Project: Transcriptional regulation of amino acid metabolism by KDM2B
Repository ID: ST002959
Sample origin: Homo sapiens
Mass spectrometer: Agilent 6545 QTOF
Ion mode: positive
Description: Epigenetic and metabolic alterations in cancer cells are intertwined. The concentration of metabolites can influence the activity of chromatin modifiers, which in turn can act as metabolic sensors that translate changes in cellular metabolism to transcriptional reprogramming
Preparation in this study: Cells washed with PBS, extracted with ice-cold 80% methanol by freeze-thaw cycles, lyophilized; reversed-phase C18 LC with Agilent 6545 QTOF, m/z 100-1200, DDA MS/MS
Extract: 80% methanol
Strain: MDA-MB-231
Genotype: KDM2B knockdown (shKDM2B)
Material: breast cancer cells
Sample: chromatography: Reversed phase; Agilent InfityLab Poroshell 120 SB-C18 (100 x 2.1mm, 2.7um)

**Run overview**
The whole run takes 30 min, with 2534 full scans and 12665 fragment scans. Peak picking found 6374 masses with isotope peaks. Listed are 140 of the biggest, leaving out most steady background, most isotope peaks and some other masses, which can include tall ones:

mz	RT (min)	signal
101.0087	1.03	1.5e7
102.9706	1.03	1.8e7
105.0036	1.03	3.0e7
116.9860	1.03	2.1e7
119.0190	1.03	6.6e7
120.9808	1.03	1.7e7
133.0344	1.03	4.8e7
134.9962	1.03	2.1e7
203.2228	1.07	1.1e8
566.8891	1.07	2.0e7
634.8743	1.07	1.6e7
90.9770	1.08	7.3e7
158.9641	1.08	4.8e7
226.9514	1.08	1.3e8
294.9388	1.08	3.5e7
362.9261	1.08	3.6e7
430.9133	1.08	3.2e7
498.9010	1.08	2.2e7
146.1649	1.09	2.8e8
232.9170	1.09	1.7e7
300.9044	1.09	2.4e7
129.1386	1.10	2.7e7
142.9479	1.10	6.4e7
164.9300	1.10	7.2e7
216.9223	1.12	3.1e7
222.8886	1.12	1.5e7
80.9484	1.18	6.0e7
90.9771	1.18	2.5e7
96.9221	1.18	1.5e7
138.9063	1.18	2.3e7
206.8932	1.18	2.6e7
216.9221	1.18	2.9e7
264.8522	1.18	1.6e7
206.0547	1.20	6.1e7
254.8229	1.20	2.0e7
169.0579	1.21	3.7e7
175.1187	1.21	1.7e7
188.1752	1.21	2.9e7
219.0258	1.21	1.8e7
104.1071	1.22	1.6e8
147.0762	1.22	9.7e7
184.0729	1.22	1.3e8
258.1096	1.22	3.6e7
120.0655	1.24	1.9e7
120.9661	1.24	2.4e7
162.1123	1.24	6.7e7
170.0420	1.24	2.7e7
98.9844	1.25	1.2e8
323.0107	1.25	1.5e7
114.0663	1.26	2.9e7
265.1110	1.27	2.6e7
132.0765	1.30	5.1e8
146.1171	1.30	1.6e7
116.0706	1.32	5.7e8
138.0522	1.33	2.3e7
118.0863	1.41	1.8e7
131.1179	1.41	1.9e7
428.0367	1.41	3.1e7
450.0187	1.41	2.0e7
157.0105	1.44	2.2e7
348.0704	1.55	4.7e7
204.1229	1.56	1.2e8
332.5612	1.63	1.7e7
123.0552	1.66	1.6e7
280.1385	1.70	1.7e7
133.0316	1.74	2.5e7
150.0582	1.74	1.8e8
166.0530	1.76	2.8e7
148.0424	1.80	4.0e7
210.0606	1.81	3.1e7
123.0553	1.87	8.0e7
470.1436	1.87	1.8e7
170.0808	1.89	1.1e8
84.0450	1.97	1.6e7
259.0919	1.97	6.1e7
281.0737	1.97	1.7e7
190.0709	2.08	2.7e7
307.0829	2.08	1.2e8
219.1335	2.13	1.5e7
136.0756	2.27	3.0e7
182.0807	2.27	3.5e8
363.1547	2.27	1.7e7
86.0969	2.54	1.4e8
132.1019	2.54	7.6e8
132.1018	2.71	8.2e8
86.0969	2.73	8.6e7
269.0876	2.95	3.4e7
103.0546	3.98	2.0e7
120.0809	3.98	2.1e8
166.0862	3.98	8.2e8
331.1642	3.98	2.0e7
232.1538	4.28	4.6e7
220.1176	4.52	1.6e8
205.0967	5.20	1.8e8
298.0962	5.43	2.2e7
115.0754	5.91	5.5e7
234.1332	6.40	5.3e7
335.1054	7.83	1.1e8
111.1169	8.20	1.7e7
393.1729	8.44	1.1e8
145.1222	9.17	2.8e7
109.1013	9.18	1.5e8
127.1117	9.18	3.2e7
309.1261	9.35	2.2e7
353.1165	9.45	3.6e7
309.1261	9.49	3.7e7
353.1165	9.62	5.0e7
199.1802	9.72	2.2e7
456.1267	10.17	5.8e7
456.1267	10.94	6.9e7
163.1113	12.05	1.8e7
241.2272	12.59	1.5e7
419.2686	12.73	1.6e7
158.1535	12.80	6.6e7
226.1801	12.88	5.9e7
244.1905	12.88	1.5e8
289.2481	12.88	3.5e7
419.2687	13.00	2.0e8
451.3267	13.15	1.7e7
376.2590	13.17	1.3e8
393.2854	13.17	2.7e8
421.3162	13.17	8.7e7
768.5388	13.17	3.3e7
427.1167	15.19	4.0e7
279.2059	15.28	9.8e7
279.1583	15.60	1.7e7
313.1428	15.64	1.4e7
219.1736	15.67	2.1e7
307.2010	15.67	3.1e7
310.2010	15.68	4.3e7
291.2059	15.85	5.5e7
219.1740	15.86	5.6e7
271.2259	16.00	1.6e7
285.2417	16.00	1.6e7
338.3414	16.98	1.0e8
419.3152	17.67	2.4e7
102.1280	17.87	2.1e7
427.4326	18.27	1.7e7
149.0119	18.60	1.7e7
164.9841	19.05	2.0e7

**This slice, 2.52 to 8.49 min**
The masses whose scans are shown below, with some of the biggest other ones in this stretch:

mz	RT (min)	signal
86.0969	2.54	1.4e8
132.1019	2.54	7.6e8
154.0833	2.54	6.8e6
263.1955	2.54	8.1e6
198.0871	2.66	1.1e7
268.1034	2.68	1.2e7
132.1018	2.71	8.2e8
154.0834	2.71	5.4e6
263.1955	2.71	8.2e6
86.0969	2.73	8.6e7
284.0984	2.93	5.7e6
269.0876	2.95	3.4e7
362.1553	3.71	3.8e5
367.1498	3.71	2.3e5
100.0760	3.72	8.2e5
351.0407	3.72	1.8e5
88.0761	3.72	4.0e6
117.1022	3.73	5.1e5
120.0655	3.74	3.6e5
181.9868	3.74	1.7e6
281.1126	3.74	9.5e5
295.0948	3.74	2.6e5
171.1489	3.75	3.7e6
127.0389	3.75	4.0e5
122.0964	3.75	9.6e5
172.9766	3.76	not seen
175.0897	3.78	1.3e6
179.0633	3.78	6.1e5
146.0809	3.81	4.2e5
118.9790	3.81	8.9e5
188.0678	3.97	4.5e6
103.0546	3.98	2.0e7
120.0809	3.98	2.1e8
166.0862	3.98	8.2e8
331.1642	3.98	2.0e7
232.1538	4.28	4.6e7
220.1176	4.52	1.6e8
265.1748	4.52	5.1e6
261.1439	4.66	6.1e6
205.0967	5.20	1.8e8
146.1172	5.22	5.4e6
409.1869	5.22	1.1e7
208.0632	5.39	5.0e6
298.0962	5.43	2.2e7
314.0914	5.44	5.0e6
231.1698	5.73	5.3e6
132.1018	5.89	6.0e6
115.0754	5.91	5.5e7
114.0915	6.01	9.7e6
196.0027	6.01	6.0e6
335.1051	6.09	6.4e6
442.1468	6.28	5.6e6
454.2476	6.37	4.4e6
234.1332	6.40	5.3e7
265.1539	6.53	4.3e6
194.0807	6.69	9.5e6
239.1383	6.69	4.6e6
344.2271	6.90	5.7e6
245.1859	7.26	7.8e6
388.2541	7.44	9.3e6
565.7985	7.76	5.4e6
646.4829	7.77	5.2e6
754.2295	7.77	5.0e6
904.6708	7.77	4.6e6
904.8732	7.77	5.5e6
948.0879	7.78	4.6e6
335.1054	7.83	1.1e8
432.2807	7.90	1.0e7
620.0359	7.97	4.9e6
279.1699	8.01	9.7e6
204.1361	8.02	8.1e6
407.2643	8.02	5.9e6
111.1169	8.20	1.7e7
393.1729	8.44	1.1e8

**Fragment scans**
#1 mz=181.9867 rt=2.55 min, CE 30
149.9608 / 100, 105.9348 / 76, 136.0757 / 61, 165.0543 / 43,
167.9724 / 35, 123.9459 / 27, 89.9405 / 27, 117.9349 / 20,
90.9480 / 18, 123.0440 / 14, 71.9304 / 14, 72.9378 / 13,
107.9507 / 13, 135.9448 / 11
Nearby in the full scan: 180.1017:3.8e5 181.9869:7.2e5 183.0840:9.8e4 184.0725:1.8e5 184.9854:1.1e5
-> Reads as inorganic or metal-containing ion. Estimated probability 0.80.

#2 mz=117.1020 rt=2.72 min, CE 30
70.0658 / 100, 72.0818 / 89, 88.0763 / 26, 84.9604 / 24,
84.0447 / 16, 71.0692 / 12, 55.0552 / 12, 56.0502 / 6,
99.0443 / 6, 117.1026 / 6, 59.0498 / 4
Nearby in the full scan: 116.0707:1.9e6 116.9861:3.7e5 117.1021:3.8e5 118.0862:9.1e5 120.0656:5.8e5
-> The ion is C5H13N2O+. Estimated probability 1.00.
Assigned peaks:
- m/z 117.1026 C5H13N2O+ (precursor)
- m/z 88.0763 C4H10NO+ (CH3N lost)
- m/z 72.0818 C4H10N+ (CH3NO lost)
- m/z 70.0658 C4H8N+ (CH5NO lost)
- m/z 59.0498 C3H7O+ (C2H6N2 lost)
- m/z 56.0502 C3H6N+ (C2H7NO lost)
- m/z 55.0552 C4H7+ (CH6N2O lost)

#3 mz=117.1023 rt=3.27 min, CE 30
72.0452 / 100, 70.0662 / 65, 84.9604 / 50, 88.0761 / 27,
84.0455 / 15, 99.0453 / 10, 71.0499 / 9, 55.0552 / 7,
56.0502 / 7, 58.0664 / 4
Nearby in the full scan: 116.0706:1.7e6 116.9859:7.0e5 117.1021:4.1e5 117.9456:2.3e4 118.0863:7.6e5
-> Ion C5H13N2O+, likely [M+H]+ of C5H12N2O; structure open. Estimated probability 0.89. The spectrum may be mixed.
Chance of each structure for C5H12N2O [M+H]+:
- 39% Tetramethylurea, CN(C)C(=O)N(C)C
- 61% none of these
Assigned peaks:
- m/z 88.0761 C4H10NO+ (CH3N lost)
- m/z 72.0452 C3H6NO+ (C2H7N lost)
- m/z 71.0499 C4H7O+ (CH6N2 lost)
- m/z 70.0662 C4H8N+ (CH5NO lost)
- m/z 56.0502 C3H6N+ (C2H7NO lost)
- m/z 55.0552 C4H7+ (CH6N2O lost)

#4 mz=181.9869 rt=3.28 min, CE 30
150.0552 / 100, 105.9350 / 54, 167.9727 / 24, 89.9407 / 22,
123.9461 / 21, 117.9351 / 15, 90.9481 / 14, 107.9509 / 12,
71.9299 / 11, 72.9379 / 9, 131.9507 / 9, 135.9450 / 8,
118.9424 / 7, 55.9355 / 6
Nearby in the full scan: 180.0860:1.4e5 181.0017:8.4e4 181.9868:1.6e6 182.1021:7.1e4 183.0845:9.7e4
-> Reads as inorganic or metal-containing ion. Estimated probability 0.80.

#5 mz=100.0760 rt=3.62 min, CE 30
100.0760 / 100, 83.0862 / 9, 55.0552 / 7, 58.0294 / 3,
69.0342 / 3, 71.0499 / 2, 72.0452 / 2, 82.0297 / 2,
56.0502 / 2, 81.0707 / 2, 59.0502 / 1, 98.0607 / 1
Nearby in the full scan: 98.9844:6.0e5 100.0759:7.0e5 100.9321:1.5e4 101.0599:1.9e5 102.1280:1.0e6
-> Tentative composition C5H10NO+. Estimated probability 0.85.
Assigned peaks:
- m/z 100.0760 C5H10NO+ (precursor)
- m/z 72.0452 C3H6NO+ (C2H4 lost)
- m/z 71.0499 C4H7O+ (CH3N lost)
- m/z 69.0342 C4H5O+ (CH5N lost)
- m/z 59.0502 C3H7O+ (C2H3N lost)
- m/z 58.0294 C2H4NO+ (C3H6 lost)
- m/z 56.0502 C3H6N+ (C2H4O lost)
- m/z 55.0552 C4H7+ (CH3NO lost)

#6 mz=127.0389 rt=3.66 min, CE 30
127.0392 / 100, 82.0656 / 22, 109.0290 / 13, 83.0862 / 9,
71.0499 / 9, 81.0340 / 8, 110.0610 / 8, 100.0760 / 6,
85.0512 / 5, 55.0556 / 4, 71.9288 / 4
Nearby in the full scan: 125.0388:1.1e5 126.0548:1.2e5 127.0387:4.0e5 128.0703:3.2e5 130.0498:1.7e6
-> The ion is C6H7O3+. This scan alone may not settle the call.

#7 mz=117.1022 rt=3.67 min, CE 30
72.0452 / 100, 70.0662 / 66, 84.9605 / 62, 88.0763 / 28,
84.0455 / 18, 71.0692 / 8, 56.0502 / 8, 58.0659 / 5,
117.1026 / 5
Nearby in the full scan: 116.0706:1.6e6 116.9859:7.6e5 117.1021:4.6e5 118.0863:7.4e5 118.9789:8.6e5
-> Ion C5H13N2O+, likely [M+H]+ of C5H12N2O; structure open. Estimated probability 0.90. The spectrum may be mixed.
Chance of each structure for C5H12N2O [M+H]+:
- 39% Tetramethylurea, CN(C)C(=O)N(C)C
- 61% none of these
Assigned peaks:
- m/z 117.1026 C5H13N2O+ (precursor)
- m/z 88.0763 C4H10NO+ (CH3N lost)
- m/z 72.0452 C3H6NO+ (C2H7N lost)
- m/z 70.0662 C4H8N+ (CH5NO lost)
- m/z 58.0659 C3H8N+ (C2H5NO lost)
- m/z 56.0502 C3H6N+ (C2H7NO lost)

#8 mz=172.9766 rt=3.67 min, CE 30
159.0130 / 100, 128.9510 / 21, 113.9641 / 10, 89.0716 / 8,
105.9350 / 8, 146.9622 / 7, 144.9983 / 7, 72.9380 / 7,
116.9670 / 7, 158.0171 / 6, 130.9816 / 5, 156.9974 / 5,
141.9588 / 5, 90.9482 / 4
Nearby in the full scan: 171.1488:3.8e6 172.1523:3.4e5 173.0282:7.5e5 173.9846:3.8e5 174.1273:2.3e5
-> Reads as inorganic or metal-containing ion. Estimated probability 0.80.

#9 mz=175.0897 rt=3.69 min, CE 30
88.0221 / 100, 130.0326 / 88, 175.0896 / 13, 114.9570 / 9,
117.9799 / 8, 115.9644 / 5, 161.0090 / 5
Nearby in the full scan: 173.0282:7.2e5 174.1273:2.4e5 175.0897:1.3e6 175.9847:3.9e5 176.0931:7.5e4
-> Ion C7H15N2OS+, likely [M+H]+ of C7H14N2OS; structure open. Estimated probability 0.89.
Chance of each structure for C7H14N2OS [M+H]+:
- 37% N,N-dimethylmorpholine-4-carbothioamide, CN(C)C(=S)N1CCOCC1
- 63% none of these
Assigned peaks:
- m/z 175.0896 C7H15N2OS+ (precursor)
- m/z 130.0326 C5H8NOS+ (C2H7N lost)
- m/z 88.0221 C3H6NS+ (C4H9NO lost)

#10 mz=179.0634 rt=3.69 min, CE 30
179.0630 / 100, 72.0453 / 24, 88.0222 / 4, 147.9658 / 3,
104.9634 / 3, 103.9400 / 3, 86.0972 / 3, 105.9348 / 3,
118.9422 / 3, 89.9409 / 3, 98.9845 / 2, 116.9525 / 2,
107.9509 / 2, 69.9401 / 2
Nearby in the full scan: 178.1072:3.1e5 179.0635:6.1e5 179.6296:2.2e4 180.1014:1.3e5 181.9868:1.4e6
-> Reads as inorganic or metal-containing ion. Estimated probability 0.80.

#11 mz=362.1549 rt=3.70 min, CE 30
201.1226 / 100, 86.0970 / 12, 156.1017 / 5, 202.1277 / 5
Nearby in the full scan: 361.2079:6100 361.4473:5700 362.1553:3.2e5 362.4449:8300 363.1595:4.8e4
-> Tentative composition C14H24N3O8+. The call may need more than this one scan.

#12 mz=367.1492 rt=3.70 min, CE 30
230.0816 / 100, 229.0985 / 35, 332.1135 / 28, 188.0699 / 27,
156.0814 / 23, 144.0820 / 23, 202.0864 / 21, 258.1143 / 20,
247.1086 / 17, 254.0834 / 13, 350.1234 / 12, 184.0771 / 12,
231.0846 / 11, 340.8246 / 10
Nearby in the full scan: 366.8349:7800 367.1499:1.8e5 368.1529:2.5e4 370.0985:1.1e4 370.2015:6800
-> [M+H]+ of C17H22N2O7; best candidate, uncertain: Tryptophan 2-C-mannoside, NC(Cc1c(C2OC(CO)C(O)C(O)C2O)[nH]c2ccccc12)C(=O)O. Estimated probability 0.60.
Chance of each structure for C17H22N2O7 [M+H]+:
- 60% Tryptophan 2-C-mannoside, NC(Cc1c(C2OC(CO)C(O)C(O)C2O)[nH]c2ccccc12)C(=O)O
- 14% O=C(O)C1Cc2c([nH]c3ccccc23)C(C(O)C(O)C(O)C(O)CO)N1
- 4% 1-beta-D-Glucopyranosyl-L-tryptophan, NC(Cc1cn(C2OC(CO)C(O)C(O)C2O)c2ccccc12)C(=O)O
- 22% none of these
Assigned peaks:
- m/z 332.1135 C17H18NO6+ (H2O + NH3 lost)
- m/z 258.1143 C15H16NO3+ (C2H7NO4 lost)
- m/z 247.1086 C13H15N2O3+ (C4H8O4 lost)
- m/z 230.0816 C13H12NO3+ (C4H11NO4 lost)
- m/z 229.0985 C13H13N2O2+ (C4H10O5 lost)
- m/z 202.0864 C12H12NO2+ (C5H11NO5 lost)
- m/z 184.0771 C12H10NO+ (C5H13NO6 lost)
- m/z 156.0814 C11H10N+
- m/z 144.0820 C10H10N+

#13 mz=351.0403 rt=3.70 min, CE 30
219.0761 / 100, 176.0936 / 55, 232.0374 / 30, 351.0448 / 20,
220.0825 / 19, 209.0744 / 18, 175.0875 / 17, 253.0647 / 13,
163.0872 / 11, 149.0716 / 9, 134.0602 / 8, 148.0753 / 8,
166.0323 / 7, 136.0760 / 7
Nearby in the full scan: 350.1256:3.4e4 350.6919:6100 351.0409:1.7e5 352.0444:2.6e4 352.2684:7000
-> Tentative composition C11H16N2O7PS+.

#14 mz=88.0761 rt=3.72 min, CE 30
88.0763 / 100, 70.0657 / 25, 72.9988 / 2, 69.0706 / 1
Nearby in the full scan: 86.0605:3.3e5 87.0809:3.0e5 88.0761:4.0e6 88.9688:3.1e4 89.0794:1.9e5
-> The ion is C4H10NO+. Estimated probability 0.92.
Chance of each structure:
- 28% Diethanolamine, OCCNCCO as [M+H-H2O]+
- 5% 1,2-dimethylaziridin-2-ol, CN1CC1(C)O as [M+H]+
- 4% 2-(1-Aziridinyl)ethanol, OCCN1CC1 as [M+H]+
- 63% none of these
Assigned peaks:
- m/z 88.0763 C4H10NO+ (precursor)
- m/z 70.0657 C4H8N+ (H2O lost)

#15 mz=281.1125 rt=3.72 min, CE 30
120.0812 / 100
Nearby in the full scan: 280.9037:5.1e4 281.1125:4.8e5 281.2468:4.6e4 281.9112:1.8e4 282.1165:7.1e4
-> Likely H-phe-asp-oh, NC(Cc1ccccc1)C(=O)NC(CC(=O)O)C(=O)O or a close isomer (C13H16N2O5, [M+H]+). Estimated probability 0.77.
Assigned peaks:
- m/z 120.0812 C8H10N+ (C5H7NO5 lost)

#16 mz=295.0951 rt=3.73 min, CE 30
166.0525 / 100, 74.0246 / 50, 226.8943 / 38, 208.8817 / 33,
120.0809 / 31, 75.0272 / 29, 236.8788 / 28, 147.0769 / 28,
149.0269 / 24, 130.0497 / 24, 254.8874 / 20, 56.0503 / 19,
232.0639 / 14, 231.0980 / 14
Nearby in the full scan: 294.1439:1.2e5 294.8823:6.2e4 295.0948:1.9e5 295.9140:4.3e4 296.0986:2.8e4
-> The ion is C10H19N2O6S+. Estimated probability 0.97.
Assigned peaks:
- m/z 232.0639 C9H14NO4S+ (CH5NO2 lost)
- m/z 231.0980 C9H15N2O5+ (CH4OS lost)
- m/z 149.0269 C5H9O3S+ (C5H10N2O3 lost)
- m/z 147.0769 C5H11N2O3+ (C5H8O3S lost)
- m/z 130.0497 C5H8NO3+ (C5H11NO3S lost)
- m/z 120.0809 C8H10N+
- m/z 75.0272 C3H7S+
- m/z 74.0246 C2H4NO2+
- m/z 56.0503 C3H6N+

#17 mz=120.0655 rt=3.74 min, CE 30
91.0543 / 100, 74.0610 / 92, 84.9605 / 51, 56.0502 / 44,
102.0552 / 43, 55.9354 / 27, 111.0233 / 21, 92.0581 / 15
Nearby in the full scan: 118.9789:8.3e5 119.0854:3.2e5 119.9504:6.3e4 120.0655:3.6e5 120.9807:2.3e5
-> [M+H]+ of C4H9NO3, probably threonine, CC(O)C(N)C(=O)O.

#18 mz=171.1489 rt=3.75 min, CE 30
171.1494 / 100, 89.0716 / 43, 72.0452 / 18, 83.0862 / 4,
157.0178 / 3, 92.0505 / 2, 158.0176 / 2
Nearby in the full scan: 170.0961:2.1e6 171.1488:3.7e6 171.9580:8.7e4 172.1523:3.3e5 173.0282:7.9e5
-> [M+H]+ of C9H18N2O; best candidate, uncertain: 3-Cyclohexyl-1,1-dimethylurea, CN(C)C(=O)NC1CCCCC1. Estimated probability 0.65.
Chance of each structure for C9H18N2O [M+H]+:
- 65% 3-Cyclohexyl-1,1-dimethylurea, CN(C)C(=O)NC1CCCCC1
- 35% none of these
Assigned peaks:
- m/z 171.1494 C9H19N2O+ (precursor)
- m/z 92.0505 C6H6N+
- m/z 89.0716 C3H9N2O+ (C6H10 lost)
- m/z 83.0862 C6H11+ (C3H8N2O lost)
- m/z 72.0452 C3H6NO+ (C6H13N lost)

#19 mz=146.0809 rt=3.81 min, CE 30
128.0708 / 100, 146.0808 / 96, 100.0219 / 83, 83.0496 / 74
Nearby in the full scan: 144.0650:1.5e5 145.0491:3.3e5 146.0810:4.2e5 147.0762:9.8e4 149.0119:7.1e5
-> Ion C6H12NO3+, likely [M+H]+ of C6H11NO3; structure open. Estimated probability 0.72.
Chance of each structure for C6H11NO3 [M+H]+:
- 14% adipamic acid, NC(=O)CCCCC(=O)O
- 4% 2-(2-aminoethyl)-4-oxobutanoic acid, NCCC(CC=O)C(=O)O
- 82% none of these
Assigned peaks:
- m/z 146.0808 C6H12NO3+ (precursor)
- m/z 128.0708 C6H10NO2+ (H2O lost)
- m/z 83.0496 C5H7O+ (CH5NO2 lost)

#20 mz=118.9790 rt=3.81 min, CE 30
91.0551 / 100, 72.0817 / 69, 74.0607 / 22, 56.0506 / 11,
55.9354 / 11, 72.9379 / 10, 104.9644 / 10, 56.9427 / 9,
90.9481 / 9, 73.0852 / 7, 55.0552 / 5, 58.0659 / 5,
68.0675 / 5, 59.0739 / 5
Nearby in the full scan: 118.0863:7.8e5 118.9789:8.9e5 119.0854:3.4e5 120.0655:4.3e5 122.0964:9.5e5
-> Reads as inorganic or metal-containing ion. This scan alone may not settle the call. Estimated probability 0.78.

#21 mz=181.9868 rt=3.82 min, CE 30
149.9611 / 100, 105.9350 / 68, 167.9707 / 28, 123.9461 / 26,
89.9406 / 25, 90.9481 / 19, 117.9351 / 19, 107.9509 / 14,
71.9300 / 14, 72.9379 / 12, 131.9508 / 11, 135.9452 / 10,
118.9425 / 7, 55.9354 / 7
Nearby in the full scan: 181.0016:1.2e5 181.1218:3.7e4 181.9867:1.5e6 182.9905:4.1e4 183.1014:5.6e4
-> Reads as inorganic or metal-containing ion. Estimated probability 0.80.

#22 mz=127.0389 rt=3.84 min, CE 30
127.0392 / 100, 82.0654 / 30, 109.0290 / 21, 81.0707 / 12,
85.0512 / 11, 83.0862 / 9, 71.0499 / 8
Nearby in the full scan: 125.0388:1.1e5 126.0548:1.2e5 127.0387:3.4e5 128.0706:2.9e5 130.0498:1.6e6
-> Tentative composition C6H7O3+.

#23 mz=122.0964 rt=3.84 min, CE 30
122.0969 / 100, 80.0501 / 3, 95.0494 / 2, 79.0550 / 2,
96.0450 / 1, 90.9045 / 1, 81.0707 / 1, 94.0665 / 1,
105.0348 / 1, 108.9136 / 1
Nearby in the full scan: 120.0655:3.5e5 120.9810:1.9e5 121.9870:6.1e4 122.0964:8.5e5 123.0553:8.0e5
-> The ion is C8H12N+.

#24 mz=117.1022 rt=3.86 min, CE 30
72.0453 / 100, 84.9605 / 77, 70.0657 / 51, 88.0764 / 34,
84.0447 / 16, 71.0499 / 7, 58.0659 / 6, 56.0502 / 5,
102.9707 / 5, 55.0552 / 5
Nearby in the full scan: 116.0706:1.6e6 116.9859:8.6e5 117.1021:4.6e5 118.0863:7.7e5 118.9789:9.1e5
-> Ion C5H13N2O+, likely [M+H]+ of C5H12N2O; structure open. Estimated probability 0.90. The spectrum may be mixed.
Chance of each structure for C5H12N2O [M+H]+:
- 39% Tetramethylurea, CN(C)C(=O)N(C)C
- 61% none of these
Assigned peaks:
- m/z 88.0764 C4H10NO+ (CH3N lost)
- m/z 72.0453 C3H6NO+ (C2H7N lost)
- m/z 71.0499 C4H7O+ (CH6N2 lost)
- m/z 70.0657 C4H8N+ (CH5NO lost)
- m/z 58.0659 C3H8N+ (C2H5NO lost)
- m/z 56.0502 C3H6N+ (C2H7NO lost)
- m/z 55.0552 C4H7+ (CH6N2O lost)

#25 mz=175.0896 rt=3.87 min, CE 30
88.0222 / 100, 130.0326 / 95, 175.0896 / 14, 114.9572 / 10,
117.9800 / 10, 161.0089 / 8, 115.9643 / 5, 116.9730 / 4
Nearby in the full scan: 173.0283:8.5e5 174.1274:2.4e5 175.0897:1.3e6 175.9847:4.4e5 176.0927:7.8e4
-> Ion C7H15N2OS+, likely [M+H]+ of C7H14N2OS; structure open. Estimated probability 0.89.
Chance of each structure for C7H14N2OS [M+H]+:
- 37% N,N-dimethylmorpholine-4-carbothioamide, CN(C)C(=S)N1CCOCC1
- 63% none of these
Assigned peaks:
- m/z 175.0896 C7H15N2OS+ (precursor)
- m/z 130.0326 C5H8NOS+ (C2H7N lost)
- m/z 88.0222 C3H6NS+ (C4H9NO lost)

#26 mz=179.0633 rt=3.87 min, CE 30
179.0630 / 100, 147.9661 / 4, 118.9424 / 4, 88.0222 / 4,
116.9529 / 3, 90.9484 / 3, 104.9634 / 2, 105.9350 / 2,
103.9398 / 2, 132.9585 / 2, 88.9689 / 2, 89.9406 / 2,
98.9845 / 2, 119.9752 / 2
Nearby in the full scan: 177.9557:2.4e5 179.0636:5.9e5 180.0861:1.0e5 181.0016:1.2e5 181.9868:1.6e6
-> Reads as inorganic or metal-containing ion. Estimated probability 0.80.

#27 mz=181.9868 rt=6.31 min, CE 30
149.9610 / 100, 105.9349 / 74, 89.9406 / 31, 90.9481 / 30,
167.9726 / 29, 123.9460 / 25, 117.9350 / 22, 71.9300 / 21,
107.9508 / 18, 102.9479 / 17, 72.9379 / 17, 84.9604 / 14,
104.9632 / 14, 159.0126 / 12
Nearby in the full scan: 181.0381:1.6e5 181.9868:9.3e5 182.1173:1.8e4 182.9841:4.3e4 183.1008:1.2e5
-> Reads as inorganic or metal-containing ion. Estimated probability 0.80.

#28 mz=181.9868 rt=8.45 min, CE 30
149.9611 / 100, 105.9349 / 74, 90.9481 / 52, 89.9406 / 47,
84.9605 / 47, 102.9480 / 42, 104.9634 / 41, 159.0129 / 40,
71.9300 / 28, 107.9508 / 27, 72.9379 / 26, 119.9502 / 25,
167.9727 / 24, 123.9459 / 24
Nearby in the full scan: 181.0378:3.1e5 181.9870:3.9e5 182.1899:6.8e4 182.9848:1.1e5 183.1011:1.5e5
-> Reads as inorganic or metal-containing ion. Estimated probability 0.80.

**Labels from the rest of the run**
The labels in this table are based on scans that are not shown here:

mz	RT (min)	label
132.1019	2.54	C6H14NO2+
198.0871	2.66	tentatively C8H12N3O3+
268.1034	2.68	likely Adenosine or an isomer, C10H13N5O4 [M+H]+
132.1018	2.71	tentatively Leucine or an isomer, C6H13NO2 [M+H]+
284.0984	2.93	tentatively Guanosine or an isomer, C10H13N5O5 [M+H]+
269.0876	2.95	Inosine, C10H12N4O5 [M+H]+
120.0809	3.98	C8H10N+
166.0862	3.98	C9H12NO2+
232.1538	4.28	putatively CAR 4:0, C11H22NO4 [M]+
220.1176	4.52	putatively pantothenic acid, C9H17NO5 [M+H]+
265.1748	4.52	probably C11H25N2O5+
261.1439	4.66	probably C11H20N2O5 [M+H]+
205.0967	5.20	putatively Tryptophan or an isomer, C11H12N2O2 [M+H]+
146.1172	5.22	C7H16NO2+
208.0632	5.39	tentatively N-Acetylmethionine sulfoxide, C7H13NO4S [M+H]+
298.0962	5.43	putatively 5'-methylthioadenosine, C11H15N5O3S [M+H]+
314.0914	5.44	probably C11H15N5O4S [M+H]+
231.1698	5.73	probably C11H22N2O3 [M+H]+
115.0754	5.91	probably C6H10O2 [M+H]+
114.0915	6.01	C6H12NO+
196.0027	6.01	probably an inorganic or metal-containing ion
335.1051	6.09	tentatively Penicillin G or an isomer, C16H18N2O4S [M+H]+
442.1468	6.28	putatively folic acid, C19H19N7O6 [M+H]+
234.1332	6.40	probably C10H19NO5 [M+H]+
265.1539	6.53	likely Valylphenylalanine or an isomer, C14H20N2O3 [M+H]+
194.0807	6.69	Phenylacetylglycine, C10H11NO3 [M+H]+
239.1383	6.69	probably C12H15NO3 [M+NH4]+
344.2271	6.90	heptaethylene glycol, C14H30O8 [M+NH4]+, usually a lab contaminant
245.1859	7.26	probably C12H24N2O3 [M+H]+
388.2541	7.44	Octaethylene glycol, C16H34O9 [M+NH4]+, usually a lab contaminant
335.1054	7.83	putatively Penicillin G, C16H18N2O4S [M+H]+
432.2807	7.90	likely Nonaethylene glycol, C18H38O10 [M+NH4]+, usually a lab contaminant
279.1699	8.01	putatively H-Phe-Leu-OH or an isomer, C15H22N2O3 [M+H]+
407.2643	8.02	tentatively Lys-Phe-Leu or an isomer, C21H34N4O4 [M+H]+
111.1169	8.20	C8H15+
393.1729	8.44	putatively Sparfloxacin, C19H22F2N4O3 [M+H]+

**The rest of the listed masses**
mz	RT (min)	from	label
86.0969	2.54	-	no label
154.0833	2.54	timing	probably [M+Na]+ of the molecule that gives 132.1019 (C6H13NO2)
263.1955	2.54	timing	probably [2M+H]+ of the molecule that gives 132.1019 (C6H13NO2)
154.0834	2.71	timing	probably [M+Na]+ of the molecule that gives 132.1018 (tentatively Leucine or an isomer)
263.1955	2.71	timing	probably [2M+H]+ of the molecule that gives 132.1018 (tentatively Leucine or an isomer)
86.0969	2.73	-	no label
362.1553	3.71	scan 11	tentatively C14H24N3O8+
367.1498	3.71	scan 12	tentatively Tryptophan 2-C-mannoside, C17H22N2O7 [M+H]+
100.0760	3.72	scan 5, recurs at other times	tentatively C5H10NO+ (perhaps background, or a peak's tail)
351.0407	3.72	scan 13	tentatively C11H16N2O7PS+
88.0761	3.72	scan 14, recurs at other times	C4H10NO+ (perhaps background, or a peak's tail)
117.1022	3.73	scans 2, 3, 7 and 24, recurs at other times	probably C5H12N2O [M+H]+ (the spectrum may be mixed) (perhaps background, or a peak's tail)
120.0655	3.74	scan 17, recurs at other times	likely threonine, C4H9NO3 [M+H]+ (perhaps background, or a peak's tail)
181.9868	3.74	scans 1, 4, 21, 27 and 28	probably an inorganic or metal-containing ion
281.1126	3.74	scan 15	likely H-phe-asp-oh or an isomer, C13H16N2O5 [M+H]+
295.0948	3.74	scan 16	C10H19N2O6S+
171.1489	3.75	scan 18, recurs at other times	tentatively 3-Cyclohexyl-1,1-dimethylurea, C9H18N2O [M+H]+ (perhaps background, or a peak's tail)
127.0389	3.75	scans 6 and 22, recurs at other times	probably C6H7O3+ (perhaps background, or a peak's tail)
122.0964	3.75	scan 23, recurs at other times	probably C8H12N+ (perhaps background, or a peak's tail)
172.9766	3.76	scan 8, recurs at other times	probably an inorganic or metal-containing ion (not in the survey scan, so doubtful) (perhaps background, or a peak's tail)
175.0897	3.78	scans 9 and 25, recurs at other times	probably C7H14N2OS [M+H]+ (perhaps background, or a peak's tail)
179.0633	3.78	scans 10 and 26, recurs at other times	probably an inorganic or metal-containing ion (perhaps background, or a peak's tail)
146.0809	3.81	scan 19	probably C6H11NO3 [M+H]+
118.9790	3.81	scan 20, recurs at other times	probably an inorganic or metal-containing ion (perhaps background, or a peak's tail)
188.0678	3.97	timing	probably [M+Na]+ of the molecule that gives 166.0862 (C9H11NO2)
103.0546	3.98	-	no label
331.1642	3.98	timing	probably [2M+H]+ of the molecule that gives 166.0862 (C9H11NO2)
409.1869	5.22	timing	probably [2M+H]+ of the molecule that gives 205.0967 (putatively Tryptophan or an isomer)
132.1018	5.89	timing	probably [M+NH4]+ of the molecule that gives 115.0754 (C6H10O2)
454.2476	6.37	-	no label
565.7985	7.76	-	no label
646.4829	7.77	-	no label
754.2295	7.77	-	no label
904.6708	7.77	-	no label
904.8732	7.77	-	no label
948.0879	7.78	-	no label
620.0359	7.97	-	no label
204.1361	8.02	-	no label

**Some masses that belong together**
- At 2.54 min, 3 masses probably come from one molecule, C6H13NO2: 132.1019 [M+H]+, 154.0833 [M+Na]+ and 263.1955 [2M+H]+.
- At 2.71 min, 3 masses probably come from one molecule, tentatively Leucine or an isomer (C6H13NO2): 132.1018 [M+H]+, 154.0834 [M+Na]+ and 263.1955 [2M+H]+.
- At 3.98 min, 3 masses probably come from one molecule, C9H11NO2: 166.0862 [M+H]+, 188.0678 [M+Na]+ and 331.1642 [2M+H]+.
- At 5.20 min, 2 masses probably come from one molecule, putatively Tryptophan or an isomer (C11H12N2O2): 205.0967 [M+H]+ and 409.1869 [2M+H]+.
- At 5.91 min, 2 masses probably come from one molecule, C6H10O2: 115.0754 [M+H]+ and 132.1018 [M+NH4]+.